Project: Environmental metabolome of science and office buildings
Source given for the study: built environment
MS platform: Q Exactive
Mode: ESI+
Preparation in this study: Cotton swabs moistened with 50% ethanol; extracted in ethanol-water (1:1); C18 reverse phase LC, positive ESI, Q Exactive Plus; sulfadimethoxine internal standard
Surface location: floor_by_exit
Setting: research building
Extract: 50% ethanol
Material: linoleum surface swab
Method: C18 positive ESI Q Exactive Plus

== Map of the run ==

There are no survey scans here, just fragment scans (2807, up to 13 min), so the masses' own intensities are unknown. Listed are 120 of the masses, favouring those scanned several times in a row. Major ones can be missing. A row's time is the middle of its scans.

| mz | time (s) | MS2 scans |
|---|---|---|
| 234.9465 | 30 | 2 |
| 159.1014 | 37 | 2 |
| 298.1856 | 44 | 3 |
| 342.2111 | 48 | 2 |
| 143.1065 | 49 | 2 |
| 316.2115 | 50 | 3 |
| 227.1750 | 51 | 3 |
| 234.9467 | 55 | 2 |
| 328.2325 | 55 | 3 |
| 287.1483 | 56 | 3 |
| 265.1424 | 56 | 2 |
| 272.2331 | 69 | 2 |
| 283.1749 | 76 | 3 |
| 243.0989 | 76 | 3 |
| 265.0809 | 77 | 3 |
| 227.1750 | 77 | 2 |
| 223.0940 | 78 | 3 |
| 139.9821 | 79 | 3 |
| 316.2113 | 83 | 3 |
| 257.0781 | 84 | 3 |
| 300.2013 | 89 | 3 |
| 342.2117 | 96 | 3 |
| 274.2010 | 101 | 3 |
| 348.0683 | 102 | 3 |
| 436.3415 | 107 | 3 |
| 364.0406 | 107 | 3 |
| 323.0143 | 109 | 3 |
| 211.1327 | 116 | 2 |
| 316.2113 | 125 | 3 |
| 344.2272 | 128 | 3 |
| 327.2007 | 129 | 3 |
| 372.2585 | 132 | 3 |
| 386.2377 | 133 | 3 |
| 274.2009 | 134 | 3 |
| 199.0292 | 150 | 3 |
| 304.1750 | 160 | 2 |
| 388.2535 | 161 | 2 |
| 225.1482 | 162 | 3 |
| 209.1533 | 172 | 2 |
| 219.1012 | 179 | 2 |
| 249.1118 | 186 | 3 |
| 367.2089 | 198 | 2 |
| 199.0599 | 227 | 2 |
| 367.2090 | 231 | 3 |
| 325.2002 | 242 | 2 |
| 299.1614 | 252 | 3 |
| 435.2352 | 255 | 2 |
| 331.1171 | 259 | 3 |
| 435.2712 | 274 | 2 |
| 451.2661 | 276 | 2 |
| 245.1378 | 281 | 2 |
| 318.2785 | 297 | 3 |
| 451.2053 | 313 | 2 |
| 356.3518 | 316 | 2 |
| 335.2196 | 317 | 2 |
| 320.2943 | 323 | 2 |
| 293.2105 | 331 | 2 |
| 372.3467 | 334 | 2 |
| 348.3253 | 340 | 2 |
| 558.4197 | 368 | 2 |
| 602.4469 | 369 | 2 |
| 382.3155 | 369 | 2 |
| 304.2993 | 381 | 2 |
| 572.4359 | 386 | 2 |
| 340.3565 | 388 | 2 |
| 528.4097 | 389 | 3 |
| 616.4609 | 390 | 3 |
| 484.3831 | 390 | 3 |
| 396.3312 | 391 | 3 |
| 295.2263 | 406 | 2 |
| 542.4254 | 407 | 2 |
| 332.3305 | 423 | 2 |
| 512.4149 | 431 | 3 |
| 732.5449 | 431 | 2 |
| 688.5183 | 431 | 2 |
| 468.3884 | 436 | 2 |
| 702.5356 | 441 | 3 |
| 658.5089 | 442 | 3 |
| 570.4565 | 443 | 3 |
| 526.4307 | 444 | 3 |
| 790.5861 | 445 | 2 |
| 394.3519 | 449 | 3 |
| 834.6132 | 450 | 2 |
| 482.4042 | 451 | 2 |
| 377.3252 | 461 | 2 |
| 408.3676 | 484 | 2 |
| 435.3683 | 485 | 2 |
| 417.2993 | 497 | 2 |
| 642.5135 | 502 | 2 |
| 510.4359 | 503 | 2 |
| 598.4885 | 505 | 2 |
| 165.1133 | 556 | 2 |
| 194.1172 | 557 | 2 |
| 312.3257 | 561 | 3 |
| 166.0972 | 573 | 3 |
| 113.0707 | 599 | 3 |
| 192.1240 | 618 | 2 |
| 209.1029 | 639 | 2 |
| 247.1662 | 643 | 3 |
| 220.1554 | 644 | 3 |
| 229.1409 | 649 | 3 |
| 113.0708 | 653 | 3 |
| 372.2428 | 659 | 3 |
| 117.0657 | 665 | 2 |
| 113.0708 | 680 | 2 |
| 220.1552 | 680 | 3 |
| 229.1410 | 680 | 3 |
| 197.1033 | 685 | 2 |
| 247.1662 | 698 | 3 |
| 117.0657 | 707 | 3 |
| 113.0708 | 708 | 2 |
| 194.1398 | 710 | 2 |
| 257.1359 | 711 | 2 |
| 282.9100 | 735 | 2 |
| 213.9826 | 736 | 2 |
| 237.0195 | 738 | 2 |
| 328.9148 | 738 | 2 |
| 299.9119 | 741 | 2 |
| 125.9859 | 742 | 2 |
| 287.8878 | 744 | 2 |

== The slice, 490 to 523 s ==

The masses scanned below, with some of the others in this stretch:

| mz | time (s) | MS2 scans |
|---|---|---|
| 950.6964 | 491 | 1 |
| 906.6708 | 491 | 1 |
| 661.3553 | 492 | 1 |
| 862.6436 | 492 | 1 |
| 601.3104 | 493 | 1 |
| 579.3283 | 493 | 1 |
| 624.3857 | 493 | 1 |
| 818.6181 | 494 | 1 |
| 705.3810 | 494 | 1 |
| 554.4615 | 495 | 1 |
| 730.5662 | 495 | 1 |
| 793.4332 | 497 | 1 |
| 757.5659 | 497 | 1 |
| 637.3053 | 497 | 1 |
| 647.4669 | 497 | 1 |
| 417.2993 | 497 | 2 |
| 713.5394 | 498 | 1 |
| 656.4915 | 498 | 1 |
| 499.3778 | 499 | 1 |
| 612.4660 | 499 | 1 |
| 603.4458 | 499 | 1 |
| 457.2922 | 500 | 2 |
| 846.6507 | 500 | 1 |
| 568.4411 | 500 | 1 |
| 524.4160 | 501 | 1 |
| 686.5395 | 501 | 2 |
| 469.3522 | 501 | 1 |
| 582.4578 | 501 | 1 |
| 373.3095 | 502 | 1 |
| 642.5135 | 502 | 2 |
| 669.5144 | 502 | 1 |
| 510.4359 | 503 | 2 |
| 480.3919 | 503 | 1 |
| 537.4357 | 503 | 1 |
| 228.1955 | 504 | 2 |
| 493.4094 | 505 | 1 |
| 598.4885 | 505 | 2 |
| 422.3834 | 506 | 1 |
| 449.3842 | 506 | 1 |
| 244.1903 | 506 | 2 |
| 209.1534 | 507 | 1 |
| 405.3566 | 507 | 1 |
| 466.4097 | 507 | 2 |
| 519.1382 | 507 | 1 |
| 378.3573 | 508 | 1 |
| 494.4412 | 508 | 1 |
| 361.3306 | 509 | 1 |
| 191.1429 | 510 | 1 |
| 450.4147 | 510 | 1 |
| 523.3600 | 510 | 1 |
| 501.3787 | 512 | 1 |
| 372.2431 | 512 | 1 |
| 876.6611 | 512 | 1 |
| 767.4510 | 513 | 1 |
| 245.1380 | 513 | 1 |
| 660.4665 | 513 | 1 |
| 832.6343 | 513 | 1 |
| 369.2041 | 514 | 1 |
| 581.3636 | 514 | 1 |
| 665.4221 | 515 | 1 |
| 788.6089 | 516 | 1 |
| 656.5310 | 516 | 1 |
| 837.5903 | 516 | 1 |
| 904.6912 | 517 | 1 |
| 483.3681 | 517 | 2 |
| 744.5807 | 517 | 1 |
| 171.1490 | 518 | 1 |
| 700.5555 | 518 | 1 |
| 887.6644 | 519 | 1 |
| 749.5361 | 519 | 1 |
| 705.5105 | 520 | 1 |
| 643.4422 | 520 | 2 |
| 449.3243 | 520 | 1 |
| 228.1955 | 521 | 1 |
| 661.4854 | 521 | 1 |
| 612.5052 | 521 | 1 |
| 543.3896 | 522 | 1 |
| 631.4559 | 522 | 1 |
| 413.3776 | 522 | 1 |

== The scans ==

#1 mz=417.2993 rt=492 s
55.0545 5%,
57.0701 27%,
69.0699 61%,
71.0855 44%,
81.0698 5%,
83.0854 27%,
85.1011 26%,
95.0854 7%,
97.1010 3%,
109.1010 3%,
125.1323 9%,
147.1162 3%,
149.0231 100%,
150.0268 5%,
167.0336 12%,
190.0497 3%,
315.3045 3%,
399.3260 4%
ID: Assigned ions: 149.0231 C8H5O3+, 85.1011 C6H13+, 83.0854 C6H11+, 71.0855 C5H11+, 69.0699 C5H9+, 57.0701 C4H9+. Tentative composition C26H41O4+. Confidence 0.57.

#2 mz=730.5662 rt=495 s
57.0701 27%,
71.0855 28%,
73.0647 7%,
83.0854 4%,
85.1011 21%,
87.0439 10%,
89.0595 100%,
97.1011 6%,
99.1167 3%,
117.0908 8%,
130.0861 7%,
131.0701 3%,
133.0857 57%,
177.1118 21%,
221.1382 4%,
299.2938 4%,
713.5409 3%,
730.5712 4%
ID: Assigned ions: 133.0857 C6H13O3+, 89.0595 C4H9O2+, 71.0855 C5H11+, 57.0701 C4H9+. [M+NH4]+ of C37H76O12; a weak lead is CCCCCCCCCCCCCCCOCCOCCOCCOCCOCCOCCOCCOCCOCCOCCOCCO or something close to it. Confidence 0.52.
Structure candidates for C37H76O12 [M+NH4]+, most likely first:
CCCCCCCCCCCCCCCOCCOCCOCCOCCOCCOCCOCCOCCOCCOCCOCCO (0.37)
none of these (0.63)

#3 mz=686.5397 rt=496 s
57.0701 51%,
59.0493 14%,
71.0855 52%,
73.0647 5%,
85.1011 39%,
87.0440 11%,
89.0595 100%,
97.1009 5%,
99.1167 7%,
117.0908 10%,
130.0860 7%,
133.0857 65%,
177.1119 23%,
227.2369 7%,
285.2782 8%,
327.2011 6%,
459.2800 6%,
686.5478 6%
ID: [M+NH4]+ of C35H72O11; a weak lead is CCCCCCCCCCCCCCCOCCOCCOCCOCCOCCOCCOCCOCCOCCOCCO or something close to it. Confidence 0.52. Class: Organooxygen compounds.
Structure candidates for C35H72O11 [M+NH4]+, most likely first:
CCCCCCCCCCCCCCCOCCOCCOCCOCCOCCOCCOCCOCCOCCOCCO (0.40)
none of these (0.60)

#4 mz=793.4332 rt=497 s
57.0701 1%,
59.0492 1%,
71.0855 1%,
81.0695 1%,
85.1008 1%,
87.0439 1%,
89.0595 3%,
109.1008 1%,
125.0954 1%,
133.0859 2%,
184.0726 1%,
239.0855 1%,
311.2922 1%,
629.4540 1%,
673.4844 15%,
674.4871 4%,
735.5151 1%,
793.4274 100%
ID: By mass alone: 133.0859 C6H13O3+, 89.0595 C4H9O2+, 71.0855 C5H11+, 59.0492 C3H7O+, 57.0701 C4H9+. Often a marker: 89.0595 (polyethylene glycol unit); isomers are possible.

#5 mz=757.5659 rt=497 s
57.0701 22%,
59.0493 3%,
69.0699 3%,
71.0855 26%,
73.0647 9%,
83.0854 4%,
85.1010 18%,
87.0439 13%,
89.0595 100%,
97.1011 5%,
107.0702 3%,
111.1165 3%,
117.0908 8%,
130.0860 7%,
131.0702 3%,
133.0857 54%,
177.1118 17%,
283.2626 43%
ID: Fragments: 283.2626 C18H35O2+, 133.0857 C6H13O3+, 89.0595 C4H9O2+, 85.1010 C6H13+, 71.0855 C5H11+, 57.0701 C4H9+. C39H81O13+; most likely C39H80O13 as [M+H]+. No structure assigned. Confidence 0.93.
Structure candidates for C39H80O13 [M+H]+, most likely first:
CCCCCCCCCCCCCCCOCCOCCOCCOCCOCCOCCOCCOCCOCCOCCOCCOCCO (0.18)
CCCCCCCCCCCCOCCOCCOCCOCCOCCOCCOCCOCCOCCOCCOCCOCCOC(C)C (0.06)
CCCCCCCCCCCCCOCC(C)OCC(C)OCCOCCOCCOCCOCCOCCOCCOCCOCCOCCO (in silico) (0.03)
none of these (0.73)

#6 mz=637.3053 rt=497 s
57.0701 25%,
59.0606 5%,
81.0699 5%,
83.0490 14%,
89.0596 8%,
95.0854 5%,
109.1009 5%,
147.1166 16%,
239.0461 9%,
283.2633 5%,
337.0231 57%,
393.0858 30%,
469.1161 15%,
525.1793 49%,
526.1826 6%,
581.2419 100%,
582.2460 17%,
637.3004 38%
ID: Precursor loses C4H8 to 581.2419. Peaks explained: 581.2419 C29H43O8P2+, 525.1793 C25H35O8P2+, 393.0858 C15H23O8P2+, 337.0231 C11H15O8P2+. Tentative composition C33H51O8P2+. Confidence 0.58.
Structure candidates for C33H50O8P2 [M+H]+, most likely first:
CC(C)(C)c1ccc(OP2(=O)OCC3(CO2)COP(=O)(Oc2ccc(C(C)(C)C)cc2C(C)(C)C)OC3)c(C(C)(C)C)c1 (0.47)
none of these (0.53)

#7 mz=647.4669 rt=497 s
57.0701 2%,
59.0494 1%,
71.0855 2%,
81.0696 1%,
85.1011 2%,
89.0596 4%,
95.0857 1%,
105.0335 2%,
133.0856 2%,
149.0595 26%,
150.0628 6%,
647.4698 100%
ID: C33H68NaO10+; most likely C33H68O10 as [M+Na]+. No structure assigned. This ion alone may not settle the call. Confidence 0.73.

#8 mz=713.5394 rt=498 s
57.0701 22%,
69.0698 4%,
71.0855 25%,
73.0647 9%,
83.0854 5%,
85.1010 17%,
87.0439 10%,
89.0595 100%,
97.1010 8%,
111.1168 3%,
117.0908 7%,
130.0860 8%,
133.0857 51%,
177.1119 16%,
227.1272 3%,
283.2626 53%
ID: Comes out with scan 2, and the two masses fit one molecule, C37H76O12, as [M+NH4]+ there and [M+H]+ here. So this ion is probably C37H77O12+.

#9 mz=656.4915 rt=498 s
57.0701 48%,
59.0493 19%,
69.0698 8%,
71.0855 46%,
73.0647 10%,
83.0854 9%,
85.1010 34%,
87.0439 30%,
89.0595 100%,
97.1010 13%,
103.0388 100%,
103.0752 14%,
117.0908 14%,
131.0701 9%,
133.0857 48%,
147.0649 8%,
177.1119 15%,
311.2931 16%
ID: The ion is C33H70NO11+. Confidence 0.99.

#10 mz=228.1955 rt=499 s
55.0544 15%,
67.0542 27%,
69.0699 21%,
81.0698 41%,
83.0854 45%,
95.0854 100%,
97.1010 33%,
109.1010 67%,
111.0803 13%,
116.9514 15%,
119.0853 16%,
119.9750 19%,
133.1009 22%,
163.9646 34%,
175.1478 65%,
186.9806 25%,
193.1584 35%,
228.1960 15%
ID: The ion is C13H26NO2+. Confidence 1.00.

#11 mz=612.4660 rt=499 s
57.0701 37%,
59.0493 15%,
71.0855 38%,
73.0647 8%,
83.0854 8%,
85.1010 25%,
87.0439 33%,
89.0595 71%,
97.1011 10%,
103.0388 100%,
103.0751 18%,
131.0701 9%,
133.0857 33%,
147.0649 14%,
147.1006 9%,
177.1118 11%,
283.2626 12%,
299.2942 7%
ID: [M+NH4]+ of C31H62O10; a weak lead is CCCCCCCCCCCCCCCOCCOCCOCCOCCOCCOCCOCCOCC(=O)O or something close to it. Confidence 0.62.

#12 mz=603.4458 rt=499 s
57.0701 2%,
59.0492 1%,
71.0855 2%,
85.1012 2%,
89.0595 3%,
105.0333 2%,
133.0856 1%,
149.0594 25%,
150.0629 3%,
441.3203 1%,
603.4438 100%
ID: Tentative composition C31H64NaO9+. This ion alone may not settle the call. Confidence 0.60.

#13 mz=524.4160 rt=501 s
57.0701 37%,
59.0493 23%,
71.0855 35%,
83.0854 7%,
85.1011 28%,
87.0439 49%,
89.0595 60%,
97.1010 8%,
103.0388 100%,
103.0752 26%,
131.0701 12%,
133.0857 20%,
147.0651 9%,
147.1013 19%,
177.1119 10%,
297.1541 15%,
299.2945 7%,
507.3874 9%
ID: Assigned product ions: 103.0388 C4H7O3+, 87.0439 C4H7O2+, 57.0701 C4H9+. C27H58NO8+; most likely C27H54O8 as [M+NH4]+. No structure assigned. Confidence 0.98.

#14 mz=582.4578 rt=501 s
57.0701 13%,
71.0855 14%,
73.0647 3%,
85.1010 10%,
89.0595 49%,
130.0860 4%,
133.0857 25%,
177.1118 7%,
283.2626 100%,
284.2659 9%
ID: The ion is C30H64NO9+. Confidence 0.98.

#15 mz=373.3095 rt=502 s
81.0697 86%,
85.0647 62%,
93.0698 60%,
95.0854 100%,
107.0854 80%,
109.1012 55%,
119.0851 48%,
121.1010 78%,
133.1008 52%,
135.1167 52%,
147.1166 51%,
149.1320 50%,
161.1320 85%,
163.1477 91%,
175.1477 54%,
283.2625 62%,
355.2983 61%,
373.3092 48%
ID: The ion is C25H41O2+. Confidence 0.99.

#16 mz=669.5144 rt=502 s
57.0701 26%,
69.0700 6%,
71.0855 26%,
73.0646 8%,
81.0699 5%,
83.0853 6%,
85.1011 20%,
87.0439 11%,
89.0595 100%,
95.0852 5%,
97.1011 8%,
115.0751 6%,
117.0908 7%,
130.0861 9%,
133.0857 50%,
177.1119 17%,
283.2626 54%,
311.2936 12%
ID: Elutes with scan 3, and the two masses fit one molecule, C35H72O11, as [M+NH4]+ there and [M+H]+ here. The ion is then C35H73O11+.

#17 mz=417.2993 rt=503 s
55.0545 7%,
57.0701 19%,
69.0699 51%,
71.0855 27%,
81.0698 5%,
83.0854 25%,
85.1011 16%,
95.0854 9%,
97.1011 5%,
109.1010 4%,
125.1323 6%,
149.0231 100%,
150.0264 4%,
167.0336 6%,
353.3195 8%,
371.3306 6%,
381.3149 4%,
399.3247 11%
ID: Fragment formulas: 149.0231 C8H5O3+, 71.0855 C5H11+, 69.0699 C5H9+. Tentative composition C26H41O4+. Confidence 0.57.

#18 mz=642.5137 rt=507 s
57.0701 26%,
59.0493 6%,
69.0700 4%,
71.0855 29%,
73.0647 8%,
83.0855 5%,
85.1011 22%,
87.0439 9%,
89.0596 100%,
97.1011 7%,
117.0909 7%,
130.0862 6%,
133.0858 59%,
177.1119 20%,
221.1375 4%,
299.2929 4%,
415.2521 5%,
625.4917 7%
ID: Appears at about the same time as scan 7, and together they fit one molecule, C33H68O10, as [M+Na]+ there and [M+NH4]+ here. So this ion is probably C33H72NO10+.

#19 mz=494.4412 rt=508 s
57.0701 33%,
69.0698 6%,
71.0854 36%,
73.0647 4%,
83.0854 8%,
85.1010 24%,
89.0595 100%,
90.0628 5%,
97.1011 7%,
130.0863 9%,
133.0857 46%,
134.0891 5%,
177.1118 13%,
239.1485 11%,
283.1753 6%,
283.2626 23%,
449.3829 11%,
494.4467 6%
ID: Precursor loses C2H7N to 449.3829. C27H60NO6+; most likely C27H56O6 as [M+NH4]+. No structure assigned. A better scan would help confirm this. Confidence 0.84.
Structure candidates for C27H56O6 [M+NH4]+, most likely first:
CCCCCCCCCCCCCCCCCOCCOCCOCCOCCOCCO (0.42)
none of these (0.58)

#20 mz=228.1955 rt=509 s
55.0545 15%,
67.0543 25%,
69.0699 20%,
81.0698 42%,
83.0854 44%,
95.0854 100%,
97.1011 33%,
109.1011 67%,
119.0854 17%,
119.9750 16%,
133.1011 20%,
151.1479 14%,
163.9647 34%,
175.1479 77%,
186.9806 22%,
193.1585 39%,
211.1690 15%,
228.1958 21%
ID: Fragments: 175.1479 C13H19+, 109.1011 C8H13+, 95.0854 C7H11+, 83.0854 C6H11+. The ion is C13H26NO2+. Confidence 1.00.

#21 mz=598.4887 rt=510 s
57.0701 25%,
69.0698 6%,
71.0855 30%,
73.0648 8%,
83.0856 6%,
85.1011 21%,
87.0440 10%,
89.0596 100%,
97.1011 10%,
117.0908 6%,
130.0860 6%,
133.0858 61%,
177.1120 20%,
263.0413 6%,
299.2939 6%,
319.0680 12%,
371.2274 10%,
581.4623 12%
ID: Assigned product ions: 581.4623 C31H65O9+, 371.2274 C16H35O9+, 87.0440 C4H7O2+, 85.1011 C6H13+, 71.0855 C5H11+, 57.0701 C4H9+. The ion is C31H68NO9+. Confidence 0.99. Class: Organooxygen compounds.

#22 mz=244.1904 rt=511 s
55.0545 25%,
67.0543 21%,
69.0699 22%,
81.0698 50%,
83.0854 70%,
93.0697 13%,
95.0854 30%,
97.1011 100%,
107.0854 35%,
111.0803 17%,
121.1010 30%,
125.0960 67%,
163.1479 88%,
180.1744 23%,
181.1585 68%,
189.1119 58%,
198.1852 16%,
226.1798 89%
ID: Peaks explained: 226.1798 C13H24NO2+, 97.1011 C7H13+. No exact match. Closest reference: Brassylic acid, O=C(O)CCCCCCCCCCCC(=O)O ([M+H]+ 245.1747), shifted by -0.9840 (+HN -O). That gives C13H25NO3 ([M+H]+). The scaffold is a hypothesis.

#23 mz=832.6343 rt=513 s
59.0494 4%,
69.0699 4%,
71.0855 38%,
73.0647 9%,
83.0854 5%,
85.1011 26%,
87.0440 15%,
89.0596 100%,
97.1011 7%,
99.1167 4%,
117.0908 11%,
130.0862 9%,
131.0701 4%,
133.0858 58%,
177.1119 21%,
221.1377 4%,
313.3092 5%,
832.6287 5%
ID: [M+NH4]+ of C42H86O14; a weak lead is CCCCCCCCCCCCCCCCOCCOCCOCCOCCOCCOCCOCCOCCOCCOCCOCCOCCOCCO or something close to it. Confidence 0.56. Class: Organooxygen compounds.

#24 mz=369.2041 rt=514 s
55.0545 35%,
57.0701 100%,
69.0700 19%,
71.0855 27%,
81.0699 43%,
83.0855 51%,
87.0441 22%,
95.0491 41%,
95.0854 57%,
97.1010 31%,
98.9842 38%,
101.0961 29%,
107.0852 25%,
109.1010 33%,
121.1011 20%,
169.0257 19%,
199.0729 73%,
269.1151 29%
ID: By mass alone: 95.0854 C7H11+, 95.0491 C6H7O+, 83.0855 C6H11+, 81.0699 C6H9+, 57.0701 C4H9+.

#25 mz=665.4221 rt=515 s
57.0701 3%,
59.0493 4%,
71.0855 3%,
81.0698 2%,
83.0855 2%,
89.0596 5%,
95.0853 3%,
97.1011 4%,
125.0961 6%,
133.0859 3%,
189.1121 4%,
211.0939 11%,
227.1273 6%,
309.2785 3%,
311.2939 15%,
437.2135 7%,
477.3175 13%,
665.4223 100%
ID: Fragments: 477.3175 C26H46NaO6+, 437.2135 C21H34NaO8+, 311.2939 C20H39O2+, 211.0939 C9H16NaO4+. Tentative composition C35H62NaO10+.

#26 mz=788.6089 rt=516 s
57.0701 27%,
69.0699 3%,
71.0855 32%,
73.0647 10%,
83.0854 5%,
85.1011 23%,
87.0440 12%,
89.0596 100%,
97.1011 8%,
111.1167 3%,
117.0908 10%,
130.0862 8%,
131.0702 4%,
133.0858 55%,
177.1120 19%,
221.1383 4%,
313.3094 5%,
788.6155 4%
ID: [M+NH4]+ of C40H82O13; a weak lead is CCCCCCCCCCCCCCCCOCCOCCOCCOCCOCCOCCOCCOCCOCCOCCOCCOCCO or something close to it. Confidence 0.52.
Structure candidates for C40H82O13 [M+NH4]+, most likely first:
CCCCCCCCCCCCCCCCOCCOCCOCCOCCOCCOCCOCCOCCOCCOCCOCCOCCO (0.38)
CCCCCCCCC(CCCCCC)COCCOCCOCCOCCOCCOCCOCCOCCOCCOCCOCCOCCO (0.05)
CCCCCCCCCCCCC(CC)COCCOCCOCCOCCOCCOCCOCCOCCOCCOCCOCCOCCO (0.04)
none of these (0.53)

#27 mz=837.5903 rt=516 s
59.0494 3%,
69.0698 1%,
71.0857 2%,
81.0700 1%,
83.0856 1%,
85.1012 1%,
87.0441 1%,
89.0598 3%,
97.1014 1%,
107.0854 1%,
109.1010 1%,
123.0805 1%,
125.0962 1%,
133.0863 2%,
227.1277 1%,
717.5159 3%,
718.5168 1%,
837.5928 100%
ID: Appears at about the same time as scan 23, and the two masses fit one molecule, C42H86O14, as [M+NH4]+ there and [M+Na]+ here. [M+Na]+ of C42H86O14; a weak lead is CCCCCCCCCCCCCCCCOCCOCCOCCOCCOCCOCCOCCOCCOCCOCCOCCOCCOCCO or something close to it. This ion alone may not settle the call. Confidence 0.51.

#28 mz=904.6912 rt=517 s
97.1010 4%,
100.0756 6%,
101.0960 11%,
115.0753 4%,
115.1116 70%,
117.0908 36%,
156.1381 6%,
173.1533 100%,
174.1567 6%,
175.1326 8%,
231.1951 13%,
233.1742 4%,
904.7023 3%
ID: Tentative composition C46H98NO15+. Confidence 0.66. Class: Organooxygen compounds.
Structure candidates for C46H94O15 [M+NH4]+, most likely first:
CCCCOCC(C)OCC(C)OCC(C)OCC(C)OCC(C)OCC(C)OCC(C)OCC(C)OCC(C)OCC(C)OCC(C)OCC(C)OCC(C)OCC(C)O (0.43)
CCCCOC(C)COC(C)COC(C)COC(C)COC(C)COC(C)COC(C)COC(C)COC(C)COC(C)COC(C)COC(C)COC(C)COC(C)CO (0.09)
none of these (0.48)

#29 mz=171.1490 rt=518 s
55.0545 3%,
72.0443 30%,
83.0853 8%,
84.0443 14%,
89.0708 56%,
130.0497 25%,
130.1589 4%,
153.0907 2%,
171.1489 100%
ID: C9H19N2O+; most likely C9H18N2O as [M+H]+. No structure assigned. Confidence 0.93.
Structure candidates for C9H18N2O [M+H]+, most likely first:
3-Cyclohexyl-1,1-dimethylurea, CN(C)C(=O)NC1CCCCC1 (0.14)
none of these (0.86)

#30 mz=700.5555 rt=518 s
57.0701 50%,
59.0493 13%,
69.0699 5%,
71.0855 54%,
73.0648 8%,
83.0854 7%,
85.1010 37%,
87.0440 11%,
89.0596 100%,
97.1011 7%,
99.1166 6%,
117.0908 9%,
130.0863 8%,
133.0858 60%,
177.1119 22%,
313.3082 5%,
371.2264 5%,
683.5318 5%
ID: Assigned ions: 133.0858 C6H13O3+, 89.0596 C4H9O2+, 71.0855 C5H11+, 57.0701 C4H9+. [M+NH4]+ of C36H74O11; a weak lead is CCCCCCCCCCCCCCCCOCCOCCOCCOCCOCCOCCOCCOCCOCCOCCO or something close to it. Confidence 0.52.
Structure candidates for C36H74O11 [M+NH4]+, most likely first:
CCCCCCCCCCCCCCCCOCCOCCOCCOCCOCCOCCOCCOCCOCCOCCO (0.40)
none of these (0.60)

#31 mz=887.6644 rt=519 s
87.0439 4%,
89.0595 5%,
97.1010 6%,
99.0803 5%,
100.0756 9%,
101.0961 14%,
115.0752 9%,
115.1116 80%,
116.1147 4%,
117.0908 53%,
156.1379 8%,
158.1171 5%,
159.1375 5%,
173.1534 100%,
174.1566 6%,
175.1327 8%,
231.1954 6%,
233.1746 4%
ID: Tentative composition C46H95O15+. This ion alone may not settle the call. Confidence 0.71.

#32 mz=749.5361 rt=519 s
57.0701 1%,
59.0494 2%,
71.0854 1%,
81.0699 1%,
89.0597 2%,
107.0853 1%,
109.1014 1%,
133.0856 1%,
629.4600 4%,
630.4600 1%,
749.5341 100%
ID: [M+Na]+ of C38H78O12; a weak lead is CCCCCCCCCCCCCCCCOCCOCCOCCOCCOCCOCCOCCOCCOCCOCCOCCO or something close to it. This ion alone may not settle the call. Confidence 0.51.

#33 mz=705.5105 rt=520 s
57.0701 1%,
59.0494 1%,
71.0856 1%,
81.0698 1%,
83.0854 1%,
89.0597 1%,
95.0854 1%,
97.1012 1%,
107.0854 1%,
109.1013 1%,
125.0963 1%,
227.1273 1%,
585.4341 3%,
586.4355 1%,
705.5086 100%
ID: Comes out with scan 30, and together they fit one molecule, C36H74O11, as [M+NH4]+ there and [M+Na]+ here. That would make the ion C36H74NaO11+.

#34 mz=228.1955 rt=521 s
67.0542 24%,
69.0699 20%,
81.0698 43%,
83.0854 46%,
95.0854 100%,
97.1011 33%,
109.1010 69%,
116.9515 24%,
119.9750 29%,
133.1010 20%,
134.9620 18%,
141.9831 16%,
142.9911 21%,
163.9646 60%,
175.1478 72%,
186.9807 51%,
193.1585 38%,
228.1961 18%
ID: Assigned ions: 193.1585 C13H21O+, 175.1478 C13H19+, 109.1010 C8H13+, 95.0854 C7H11+, 83.0854 C6H11+, 81.0698 C6H9+. The ion is C13H26NO2+. Confidence 0.99.

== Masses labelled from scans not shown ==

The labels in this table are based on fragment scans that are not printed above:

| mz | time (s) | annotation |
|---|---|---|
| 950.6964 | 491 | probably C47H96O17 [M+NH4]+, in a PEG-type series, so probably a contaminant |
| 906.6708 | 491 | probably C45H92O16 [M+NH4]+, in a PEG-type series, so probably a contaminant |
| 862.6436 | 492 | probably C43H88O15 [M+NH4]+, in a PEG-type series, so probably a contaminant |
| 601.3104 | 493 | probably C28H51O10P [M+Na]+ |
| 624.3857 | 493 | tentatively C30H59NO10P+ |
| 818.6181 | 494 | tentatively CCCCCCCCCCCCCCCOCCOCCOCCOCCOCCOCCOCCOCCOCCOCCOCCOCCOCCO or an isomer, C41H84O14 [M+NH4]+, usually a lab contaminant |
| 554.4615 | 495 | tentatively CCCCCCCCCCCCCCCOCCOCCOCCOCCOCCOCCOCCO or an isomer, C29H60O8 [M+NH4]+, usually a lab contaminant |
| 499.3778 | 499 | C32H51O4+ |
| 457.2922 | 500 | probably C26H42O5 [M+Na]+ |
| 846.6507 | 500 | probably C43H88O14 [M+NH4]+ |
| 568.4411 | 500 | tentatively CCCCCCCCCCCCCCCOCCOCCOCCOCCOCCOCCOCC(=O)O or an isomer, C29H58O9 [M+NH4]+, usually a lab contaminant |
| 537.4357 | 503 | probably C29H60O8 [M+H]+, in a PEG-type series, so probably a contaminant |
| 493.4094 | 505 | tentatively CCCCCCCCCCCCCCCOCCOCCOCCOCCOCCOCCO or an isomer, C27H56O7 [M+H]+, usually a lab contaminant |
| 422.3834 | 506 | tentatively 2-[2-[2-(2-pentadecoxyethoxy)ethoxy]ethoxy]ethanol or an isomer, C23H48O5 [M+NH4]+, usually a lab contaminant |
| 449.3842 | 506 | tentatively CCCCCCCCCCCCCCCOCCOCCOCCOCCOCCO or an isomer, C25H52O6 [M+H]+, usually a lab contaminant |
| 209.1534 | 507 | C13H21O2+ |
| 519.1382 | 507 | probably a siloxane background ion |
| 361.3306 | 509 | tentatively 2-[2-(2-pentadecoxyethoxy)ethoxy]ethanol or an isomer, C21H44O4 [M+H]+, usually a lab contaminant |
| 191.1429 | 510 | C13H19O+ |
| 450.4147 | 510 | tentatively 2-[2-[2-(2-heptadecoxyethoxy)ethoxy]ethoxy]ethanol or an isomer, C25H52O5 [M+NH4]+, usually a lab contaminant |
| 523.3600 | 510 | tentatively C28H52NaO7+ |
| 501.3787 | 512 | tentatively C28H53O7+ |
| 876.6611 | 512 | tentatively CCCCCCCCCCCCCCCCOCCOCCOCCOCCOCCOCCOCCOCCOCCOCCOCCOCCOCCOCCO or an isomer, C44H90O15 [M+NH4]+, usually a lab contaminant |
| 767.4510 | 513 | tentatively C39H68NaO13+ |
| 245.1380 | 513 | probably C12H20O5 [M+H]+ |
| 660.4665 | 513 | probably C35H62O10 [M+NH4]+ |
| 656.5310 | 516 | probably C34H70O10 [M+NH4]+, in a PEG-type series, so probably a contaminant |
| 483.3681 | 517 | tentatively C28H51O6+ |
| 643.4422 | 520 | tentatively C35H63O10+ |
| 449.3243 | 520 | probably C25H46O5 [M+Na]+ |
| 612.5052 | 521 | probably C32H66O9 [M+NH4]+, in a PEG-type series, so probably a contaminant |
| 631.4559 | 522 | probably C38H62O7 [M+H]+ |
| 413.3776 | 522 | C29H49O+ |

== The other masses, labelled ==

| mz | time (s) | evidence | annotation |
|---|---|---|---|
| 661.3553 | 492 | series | probably an ethoxylated polymer, in a series 44.026 Da apart in neutral mass |
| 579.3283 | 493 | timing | probably [M+H]+ of the molecule that gives 601.3104 (C28H51O10P) |
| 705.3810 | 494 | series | probably an ethoxylated polymer, in a series 44.026 Da apart in neutral mass |
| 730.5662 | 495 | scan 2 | tentatively CCCCCCCCCCCCCCCOCCOCCOCCOCCOCCOCCOCCOCCOCCOCCOCCO or an isomer, C37H76O12 [M+NH4]+, usually a lab contaminant |
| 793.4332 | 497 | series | probably an ethoxylated polymer, in a series 44.026 Da apart in neutral mass |
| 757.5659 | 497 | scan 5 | probably C39H80O13 [M+H]+ |
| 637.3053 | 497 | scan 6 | tentatively C33H51O8P2+ |
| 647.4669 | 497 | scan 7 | probably C33H68O10 [M+Na]+ |
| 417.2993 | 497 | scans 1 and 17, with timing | probably [M+H-H2O]+ of the molecule that gives 457.2922 (C26H42O5) |
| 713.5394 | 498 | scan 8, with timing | probably [M+H]+ of the molecule that gives 730.5662 (C37H76O12), usually a lab contaminant |
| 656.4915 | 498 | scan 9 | C33H70NO11+ |
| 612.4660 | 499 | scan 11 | tentatively CCCCCCCCCCCCCCCOCCOCCOCCOCCOCCOCCOCCOCC(=O)O or an isomer, C31H62O10 [M+NH4]+, usually a lab contaminant |
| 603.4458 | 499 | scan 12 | tentatively C31H64NaO9+ |
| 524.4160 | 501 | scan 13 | probably C27H54O8 [M+NH4]+ |
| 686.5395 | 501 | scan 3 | tentatively CCCCCCCCCCCCCCCOCCOCCOCCOCCOCCOCCOCCOCCOCCOCCO or an isomer, C35H72O11 [M+NH4]+, usually a lab contaminant |
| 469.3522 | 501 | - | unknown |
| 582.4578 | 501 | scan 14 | C30H64NO9+ |
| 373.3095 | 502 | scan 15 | C25H41O2+ |
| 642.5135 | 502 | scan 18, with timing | probably [M+NH4]+ of the molecule that gives 647.4669 (C33H68O10) |
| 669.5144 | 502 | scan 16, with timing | probably [M+H]+ of the molecule that gives 686.5395 (C35H72O11), usually a lab contaminant |
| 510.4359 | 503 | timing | probably [M+NH4]+ of the molecule that gives 493.4094 (tentatively CCCCCCCCCCCCCCCOCCOCCOCCOCCOCCOCCO or an isomer), usually a lab contaminant |
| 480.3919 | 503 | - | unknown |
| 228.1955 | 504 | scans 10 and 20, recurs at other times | C13H26NO2+ (perhaps background, or a peak's tail) |
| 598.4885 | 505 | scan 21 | C31H68NO9+, in a PEG-type series, so probably a contaminant |
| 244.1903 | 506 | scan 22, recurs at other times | probably C13H25NO3 [M+H]+ (perhaps background, or a peak's tail) |
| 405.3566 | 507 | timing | probably [M+H]+ of the molecule that gives 422.3834 (C23H48O5), usually a lab contaminant |
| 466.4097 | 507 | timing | probably [M+NH4]+ of the molecule that gives 449.3842 (tentatively CCCCCCCCCCCCCCCOCCOCCOCCOCCOCCO or an isomer), usually a lab contaminant |
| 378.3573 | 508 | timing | probably [M+NH4]+ of the molecule that gives 361.3306 (tentatively 2-[2-(2-pentadecoxyethoxy)ethoxy]ethanol or an isomer), usually a lab contaminant |
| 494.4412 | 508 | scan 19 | probably C27H56O6 [M+NH4]+ |
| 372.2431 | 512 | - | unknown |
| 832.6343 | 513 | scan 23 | tentatively CCCCCCCCCCCCCCCCOCCOCCOCCOCCOCCOCCOCCOCCOCCOCCOCCOCCOCCO or an isomer, C42H86O14 [M+NH4]+, usually a lab contaminant |
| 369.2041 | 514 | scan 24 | unknown |
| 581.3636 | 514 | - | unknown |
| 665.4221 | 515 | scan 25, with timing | probably [M+Na]+ of the molecule that gives 660.4665 (C35H62O10) |
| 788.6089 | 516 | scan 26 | tentatively CCCCCCCCCCCCCCCCOCCOCCOCCOCCOCCOCCOCCOCCOCCOCCOCCOCCO or an isomer, C40H82O13 [M+NH4]+, usually a lab contaminant |
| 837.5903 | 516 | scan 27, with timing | probably [M+Na]+ of the molecule that gives 832.6343 (C42H86O14), usually a lab contaminant |
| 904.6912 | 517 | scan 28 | tentatively C46H98NO15+ |
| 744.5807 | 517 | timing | probably [M+NH4]+ of the molecule that gives 749.5361 (C38H78O12), usually a lab contaminant |
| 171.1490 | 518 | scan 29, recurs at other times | probably C9H18N2O [M+H]+ (perhaps background, or a peak's tail) |
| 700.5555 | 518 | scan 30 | tentatively CCCCCCCCCCCCCCCCOCCOCCOCCOCCOCCOCCOCCOCCOCCOCCO or an isomer, C36H74O11 [M+NH4]+, usually a lab contaminant |
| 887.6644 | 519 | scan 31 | tentatively C46H95O15+ |
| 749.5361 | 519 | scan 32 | tentatively CCCCCCCCCCCCCCCCOCCOCCOCCOCCOCCOCCOCCOCCOCCOCCOCCO or an isomer, C38H78O12 [M+Na]+, usually a lab contaminant |
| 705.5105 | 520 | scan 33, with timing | probably [M+Na]+ of the molecule that gives 700.5555 (C36H74O11), usually a lab contaminant |
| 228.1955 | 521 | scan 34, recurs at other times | C13H26NO2+ (perhaps background, or a peak's tail) |
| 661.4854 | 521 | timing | probably [M+Na]+ of the molecule that gives 656.5310 (C34H70O10), in a PEG-type series, so probably a contaminant |
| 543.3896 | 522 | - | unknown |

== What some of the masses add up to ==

- At 493 s, 2 masses probably come from one molecule, C28H51O10P: 601.3104 [M+Na]+ and 579.3283 [M+H]+.
- At 495 s, 2 masses probably come from one molecule, tentatively CCCCCCCCCCCCCCCOCCOCCOCCOCCOCCOCCOCCOCCOCCOCCOCCO or an isomer (C37H76O12), usually a lab contaminant: 730.5662 [M+NH4]+ and 713.5394 [M+H]+.
- At 497 s, 2 masses probably come from one molecule, C33H68O10: 647.4669 [M+Na]+ and 642.5135 [M+NH4]+.
- At 500 s, 2 masses probably come from one molecule, C26H42O5: 457.2922 [M+Na]+ and 417.2993 [M+H-H2O]+.
- At 501 s, 2 masses probably come from one molecule, tentatively CCCCCCCCCCCCCCCOCCOCCOCCOCCOCCOCCOCCOCCOCCOCCO or an isomer (C35H72O11), usually a lab contaminant: 686.5395 [M+NH4]+ and 669.5144 [M+H]+.
- At 505 s, 2 masses probably come from one molecule, tentatively CCCCCCCCCCCCCCCOCCOCCOCCOCCOCCOCCO or an isomer (C27H56O7), usually a lab contaminant: 493.4094 [M+H]+ and 510.4359 [M+NH4]+.
- At 506 s, 2 masses probably come from one molecule, tentatively 2-[2-[2-(2-pentadecoxyethoxy)ethoxy]ethoxy]ethanol or an isomer (C23H48O5), usually a lab contaminant: 422.3834 [M+NH4]+ and 405.3566 [M+H]+.
- At 506 s, 2 masses probably come from one molecule, tentatively CCCCCCCCCCCCCCCOCCOCCOCCOCCOCCO or an isomer (C25H52O6), usually a lab contaminant: 449.3842 [M+H]+ and 466.4097 [M+NH4]+.
- At 509 s, 2 masses probably come from one molecule, tentatively 2-[2-(2-pentadecoxyethoxy)ethoxy]ethanol or an isomer (C21H44O4), usually a lab contaminant: 361.3306 [M+H]+ and 378.3573 [M+NH4]+.
- At 513 s, 2 masses probably come from one molecule, C35H62O10: 660.4665 [M+NH4]+ and 665.4221 [M+Na]+.
- At 513 s, 2 masses probably come from one molecule, tentatively CCCCCCCCCCCCCCCCOCCOCCOCCOCCOCCOCCOCCOCCOCCOCCOCCOCCOCCO or an isomer (C42H86O14), usually a lab contaminant: 832.6343 [M+NH4]+ and 837.5903 [M+Na]+.
- At 516 s, 2 masses probably come from one molecule, C34H70O10, in a PEG-type series, so probably a contaminant: 656.5310 [M+NH4]+ and 661.4854 [M+Na]+.
- At 518 s, 2 masses probably come from one molecule, tentatively CCCCCCCCCCCCCCCCOCCOCCOCCOCCOCCOCCOCCOCCOCCOCCO or an isomer (C36H74O11), usually a lab contaminant: 700.5555 [M+NH4]+ and 705.5105 [M+Na]+.
- At 519 s, 2 masses probably come from one molecule, tentatively CCCCCCCCCCCCCCCCOCCOCCOCCOCCOCCOCCOCCOCCOCCOCCOCCO or an isomer (C38H78O12), usually a lab contaminant: 749.5361 [M+Na]+ and 744.5807 [M+NH4]+.